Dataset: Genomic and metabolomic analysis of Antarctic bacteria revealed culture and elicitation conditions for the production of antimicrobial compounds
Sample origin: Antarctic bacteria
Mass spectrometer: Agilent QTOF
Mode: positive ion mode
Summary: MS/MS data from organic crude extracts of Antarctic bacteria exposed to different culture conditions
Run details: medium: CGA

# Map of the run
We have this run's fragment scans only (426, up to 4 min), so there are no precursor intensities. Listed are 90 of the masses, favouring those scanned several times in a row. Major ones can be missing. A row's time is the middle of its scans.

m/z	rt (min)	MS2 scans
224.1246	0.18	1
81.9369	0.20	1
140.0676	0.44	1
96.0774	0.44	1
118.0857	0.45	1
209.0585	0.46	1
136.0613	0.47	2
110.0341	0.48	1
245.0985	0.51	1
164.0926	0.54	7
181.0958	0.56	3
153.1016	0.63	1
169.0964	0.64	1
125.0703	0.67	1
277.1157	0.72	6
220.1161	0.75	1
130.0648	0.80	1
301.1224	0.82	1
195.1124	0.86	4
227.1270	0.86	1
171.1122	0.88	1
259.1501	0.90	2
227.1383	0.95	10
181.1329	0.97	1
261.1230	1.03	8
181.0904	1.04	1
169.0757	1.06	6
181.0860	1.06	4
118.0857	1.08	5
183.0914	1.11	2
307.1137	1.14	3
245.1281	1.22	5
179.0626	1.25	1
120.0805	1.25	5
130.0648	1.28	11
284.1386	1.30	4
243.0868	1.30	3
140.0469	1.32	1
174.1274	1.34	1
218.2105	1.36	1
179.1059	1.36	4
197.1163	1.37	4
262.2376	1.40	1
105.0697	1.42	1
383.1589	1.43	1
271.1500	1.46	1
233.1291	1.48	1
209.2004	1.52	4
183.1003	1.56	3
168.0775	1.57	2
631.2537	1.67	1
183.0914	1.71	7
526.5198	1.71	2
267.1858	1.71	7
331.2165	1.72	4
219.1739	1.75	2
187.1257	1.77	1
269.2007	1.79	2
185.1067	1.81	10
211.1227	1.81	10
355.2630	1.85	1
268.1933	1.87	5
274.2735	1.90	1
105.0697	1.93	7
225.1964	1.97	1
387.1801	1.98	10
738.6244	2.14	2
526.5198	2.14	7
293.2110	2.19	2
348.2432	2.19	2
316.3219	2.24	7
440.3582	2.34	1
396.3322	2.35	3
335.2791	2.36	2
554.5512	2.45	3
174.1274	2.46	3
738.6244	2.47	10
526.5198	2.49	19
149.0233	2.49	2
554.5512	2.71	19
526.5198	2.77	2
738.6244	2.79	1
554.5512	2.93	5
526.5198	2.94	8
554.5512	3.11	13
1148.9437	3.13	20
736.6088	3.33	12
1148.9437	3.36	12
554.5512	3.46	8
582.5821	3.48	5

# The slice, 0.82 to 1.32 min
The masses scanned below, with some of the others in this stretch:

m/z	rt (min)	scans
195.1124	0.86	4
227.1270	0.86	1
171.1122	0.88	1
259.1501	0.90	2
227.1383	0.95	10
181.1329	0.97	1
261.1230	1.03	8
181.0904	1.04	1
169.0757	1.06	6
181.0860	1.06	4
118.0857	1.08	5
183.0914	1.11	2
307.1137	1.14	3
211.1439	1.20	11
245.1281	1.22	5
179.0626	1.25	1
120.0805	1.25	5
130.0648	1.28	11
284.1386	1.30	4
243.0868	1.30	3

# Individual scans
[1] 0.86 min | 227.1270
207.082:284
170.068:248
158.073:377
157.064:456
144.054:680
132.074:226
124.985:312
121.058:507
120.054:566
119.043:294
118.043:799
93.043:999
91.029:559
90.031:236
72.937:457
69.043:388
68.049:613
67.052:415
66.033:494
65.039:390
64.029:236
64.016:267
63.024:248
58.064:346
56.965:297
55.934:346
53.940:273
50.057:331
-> Small ions: 69.043 C3H5N2+, 65.039 C5H5+, 58.064 C3H8N+.

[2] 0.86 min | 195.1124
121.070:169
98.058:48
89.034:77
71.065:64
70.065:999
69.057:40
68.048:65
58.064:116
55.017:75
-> [M+H]+ of C10H14N2O2; a weak lead is O=C1C2CCCN2C(=O)C2CCCN12 or something close to it. Confidence 0.59.
Fragment ions: 55.017 C3H3O+ | 58.064 C3H8N+ | 68.048 C4H6N+ | 70.065 C4H8N+ | 89.034 C2H5N2O2+

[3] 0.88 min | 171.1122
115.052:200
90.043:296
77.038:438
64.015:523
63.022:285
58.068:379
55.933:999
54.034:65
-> Ion formula probably C8H15N2O2+. This scan alone may not settle the call. Some main peaks are unassigned, so the spectrum may be mixed.

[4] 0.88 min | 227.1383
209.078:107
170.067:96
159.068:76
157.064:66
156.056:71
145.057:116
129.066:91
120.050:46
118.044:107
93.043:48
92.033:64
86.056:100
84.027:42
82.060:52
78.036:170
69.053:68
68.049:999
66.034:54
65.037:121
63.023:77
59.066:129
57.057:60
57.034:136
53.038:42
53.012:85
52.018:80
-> C11H19N2O3+; most likely C11H18N2O3 as [M+H]+. No structure assigned. Confidence 0.80.
Fragment ions: 52.018 C3H2N+ | 53.012 C2HN2+ | 53.038 C4H5+ | 57.034 C3H5O+ | 63.023 C5H3+ | 66.034 C4H4N+ | 68.049 C4H6N+ | 92.033 C2H6NO3+ | 129.066 C5H9N2O2+

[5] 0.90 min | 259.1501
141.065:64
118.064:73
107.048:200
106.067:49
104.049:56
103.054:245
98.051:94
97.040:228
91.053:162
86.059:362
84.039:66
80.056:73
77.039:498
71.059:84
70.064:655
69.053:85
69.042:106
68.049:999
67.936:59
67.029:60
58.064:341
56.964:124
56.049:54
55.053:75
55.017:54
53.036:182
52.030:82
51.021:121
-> Tentative formulas, best first: C9H19N6O3+ 0.10. Small ions: 103.054 C8H7+, 97.040 C4H5N2O+, 86.059 C4H8NO+, 71.059 C3H7N2+, 70.064 C4H8N+, 58.064 C3H8N+, 56.049 C3H6N+, 55.053 C4H7+, 55.017 C3H3O+.

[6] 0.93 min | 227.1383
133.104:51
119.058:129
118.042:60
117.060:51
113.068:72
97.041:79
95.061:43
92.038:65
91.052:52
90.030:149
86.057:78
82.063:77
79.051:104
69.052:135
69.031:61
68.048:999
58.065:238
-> C11H19N2O3+; most likely C11H18N2O3 as [M+H]+. No structure assigned. Confidence 0.92. Class: Carboxylic acids and derivatives.
Structure candidates for C11H18N2O3 [M+H]+, most likely first: cyclo(L-Leu-L-4-Hyp), CC(C)CC1NC(=O)C2CC(O)CN2C1=O, p=0.08 | CC(C)CC1NC(=O)C2C(O)CCN2C1=O, p=0.04 | none of these, p=0.88
Fragment ions: 58.065 C3H8N+ | 68.048 C4H6N+ | 82.063 C5H8N+ | 95.061 C5H7N2+

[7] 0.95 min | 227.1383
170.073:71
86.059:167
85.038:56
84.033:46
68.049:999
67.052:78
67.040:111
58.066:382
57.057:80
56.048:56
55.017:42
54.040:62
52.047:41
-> C11H19N2O3+; most likely C11H18N2O3 as [M+H]+. No structure assigned. Confidence 0.95.
Structure candidates for C11H18N2O3 [M+H]+, most likely first: CC(C)CC1NC(=O)C2C(O)CCN2C1=O, p=0.10 | cyclo(L-Leu-L-4-Hyp), CC(C)CC1NC(=O)C2CC(O)CN2C1=O, p=0.09 | CCC(C)C1NC(=O)C2C(O)CCN2C1=O, p=0.06 | CCC(C)C1NC(=O)C2CC(O)CN2C1=O, p=0.04 | none of these, p=0.71
Fragment ions: 55.017 C3H3O+ | 56.048 C3H6N+ | 58.066 C3H8N+ | 68.049 C4H6N+ | 86.059 C4H8NO+

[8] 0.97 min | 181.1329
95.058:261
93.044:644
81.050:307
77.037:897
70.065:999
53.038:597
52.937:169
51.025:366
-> C10H17N2O+; most likely C10H16N2O as [M+H]+. No structure assigned. Confidence 0.86.
Structure candidates for C10H16N2O [M+H]+, most likely first: 3-propyl-5-[(2S)-pyrrolidin-2-yl]-1,2-oxazole, CCCc1cc(C2CCCN2)on1, p=0.07 | CC(COc1ccccc1)N(C)N (in silico), p=0.05 | none of these, p=0.88
Fragment ions: 53.038 C4H5+ | 70.065 C4H8N+ | 77.037 C6H5+ | 93.044 C5H5N2+

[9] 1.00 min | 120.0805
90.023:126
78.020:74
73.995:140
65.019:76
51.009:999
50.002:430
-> The ion is C8H10N+. Confidence 0.99.
Fragment ions: 50.002 C3N+

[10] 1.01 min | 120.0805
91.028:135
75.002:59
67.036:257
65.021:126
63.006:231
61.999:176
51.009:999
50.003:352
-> The ion is C8H10N+. Confidence 0.99.
Fragment ions: 50.003 C3N+

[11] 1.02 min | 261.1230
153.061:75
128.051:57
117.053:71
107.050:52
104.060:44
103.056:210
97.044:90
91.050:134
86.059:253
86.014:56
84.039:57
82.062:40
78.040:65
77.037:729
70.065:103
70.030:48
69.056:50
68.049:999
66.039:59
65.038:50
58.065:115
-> C14H17N2O3+; most likely C14H16N2O3 as [M+H]+. No structure assigned. Confidence 0.97. Class: Carboxylic acids and derivatives.
Structure candidates for C14H16N2O3 [M+H]+, most likely first: cyclo(Phe-4-Hyp), O=C1C(Cc2ccccc2)N=C(O)C2CC(O)CN12, p=0.33 | cyclo(-L-Phe-D-6-Hyp), O=C1C(Cc2ccccc2)N=C(O)C2(O)CCCN12, p=0.07 | CC12CCC(=O)N1C(Cc1ccccc1)C(=O)N2O, p=0.06 | O=C1NC(Cc2ccccc2)C(=O)N2CCC(O)C12, p=0.05 | none of these, p=0.49
Fragment ions: 58.065 C3H8N+ | 65.038 C5H5+ | 68.049 C4H6N+ | 70.030 C3H4NO+ | 70.065 C4H8N+ | 86.059 C4H8NO+ | 91.050 C2H7N2O2+ | 107.050 C7H7O+

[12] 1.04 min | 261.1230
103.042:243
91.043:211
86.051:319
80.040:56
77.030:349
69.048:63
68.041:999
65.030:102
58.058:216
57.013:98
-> Ion formula probably C14H17N2O3+. This scan alone may not settle the call. Some main peaks are unassigned, so the spectrum may be mixed.

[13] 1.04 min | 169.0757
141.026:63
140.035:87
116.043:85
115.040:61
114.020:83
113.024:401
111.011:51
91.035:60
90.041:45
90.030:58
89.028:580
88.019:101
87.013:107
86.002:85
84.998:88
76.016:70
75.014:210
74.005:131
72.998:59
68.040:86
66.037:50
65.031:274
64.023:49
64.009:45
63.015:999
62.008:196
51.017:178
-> The ion is C11H9N2+. This scan alone may not settle the call. Some main peaks are unassigned, so the spectrum may be mixed.

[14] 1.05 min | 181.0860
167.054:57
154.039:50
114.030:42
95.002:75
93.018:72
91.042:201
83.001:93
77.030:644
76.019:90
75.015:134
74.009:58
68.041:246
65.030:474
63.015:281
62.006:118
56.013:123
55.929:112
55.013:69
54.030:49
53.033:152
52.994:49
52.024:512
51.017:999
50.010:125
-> Ion formula probably C10H13O3+. Some main peaks are unassigned, so the spectrum may be mixed.

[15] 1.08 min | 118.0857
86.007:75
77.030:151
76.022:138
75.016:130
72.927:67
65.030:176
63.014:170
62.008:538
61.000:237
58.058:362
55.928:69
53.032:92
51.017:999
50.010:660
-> The ion is C5H12NO2+. This scan alone may not settle the call. Some main peaks are unassigned, so the spectrum may be mixed.

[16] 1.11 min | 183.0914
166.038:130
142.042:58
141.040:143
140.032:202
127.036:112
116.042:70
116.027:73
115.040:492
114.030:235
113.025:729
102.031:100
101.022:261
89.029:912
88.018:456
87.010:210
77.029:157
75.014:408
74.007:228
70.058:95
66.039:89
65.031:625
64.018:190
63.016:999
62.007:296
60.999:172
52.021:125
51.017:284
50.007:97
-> Ion formula probably C12H11N2+. This scan alone may not settle the call. Some main peaks are unassigned, so the spectrum may be mixed.

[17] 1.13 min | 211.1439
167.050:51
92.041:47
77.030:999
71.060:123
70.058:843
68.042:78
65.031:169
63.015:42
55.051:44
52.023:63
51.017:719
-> Ion formula probably C11H19N2O2+. This scan alone may not settle the call. Some main peaks are unassigned, so the spectrum may be mixed.

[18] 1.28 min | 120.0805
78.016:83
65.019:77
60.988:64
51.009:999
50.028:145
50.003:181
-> The ion is C8H10N+. Confidence 0.99.
Fragment ions: 50.003 C3N+

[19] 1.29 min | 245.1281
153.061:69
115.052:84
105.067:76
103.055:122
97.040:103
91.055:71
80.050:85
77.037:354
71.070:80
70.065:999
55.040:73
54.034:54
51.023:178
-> The ion is C14H17N2O2+. Confidence 1.00.
Fragment ions: 51.023 C4H3+ | 54.034 C3H4N+ | 70.065 C4H8N+ | 77.037 C6H5+ | 80.050 C5H6N+ | 91.055 C7H7+ | 97.040 C4H5N2O+ | 103.055 C8H7+

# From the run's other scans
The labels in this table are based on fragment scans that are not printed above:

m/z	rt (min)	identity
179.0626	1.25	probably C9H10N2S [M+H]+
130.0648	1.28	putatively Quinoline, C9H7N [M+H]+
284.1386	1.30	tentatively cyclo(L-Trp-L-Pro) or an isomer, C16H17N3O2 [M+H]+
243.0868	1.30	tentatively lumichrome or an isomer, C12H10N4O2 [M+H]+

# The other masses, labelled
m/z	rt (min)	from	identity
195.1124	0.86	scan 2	tentatively O=C1C2CCCN2C(=O)C2CCCN12 or an isomer, C10H14N2O2 [M+H]+
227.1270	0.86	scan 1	not assigned
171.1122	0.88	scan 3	tentatively C8H15N2O2+ (the spectrum may be mixed)
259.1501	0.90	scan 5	not assigned
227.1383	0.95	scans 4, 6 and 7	probably C11H18N2O3 [M+H]+
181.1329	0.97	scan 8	probably C10H16N2O [M+H]+
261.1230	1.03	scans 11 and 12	probably C14H16N2O3 [M+H]+
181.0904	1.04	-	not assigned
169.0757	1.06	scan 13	probably C11H9N2+ (the spectrum may be mixed)
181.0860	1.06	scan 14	tentatively C10H13O3+ (the spectrum may be mixed)
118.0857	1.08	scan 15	probably C5H12NO2+ (the spectrum may be mixed)
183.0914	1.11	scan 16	tentatively C12H11N2+ (the spectrum may be mixed)
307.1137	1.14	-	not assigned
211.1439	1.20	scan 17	tentatively C11H19N2O2+ (the spectrum may be mixed)
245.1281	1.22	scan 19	C14H17N2O2+
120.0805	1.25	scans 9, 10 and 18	C8H10N+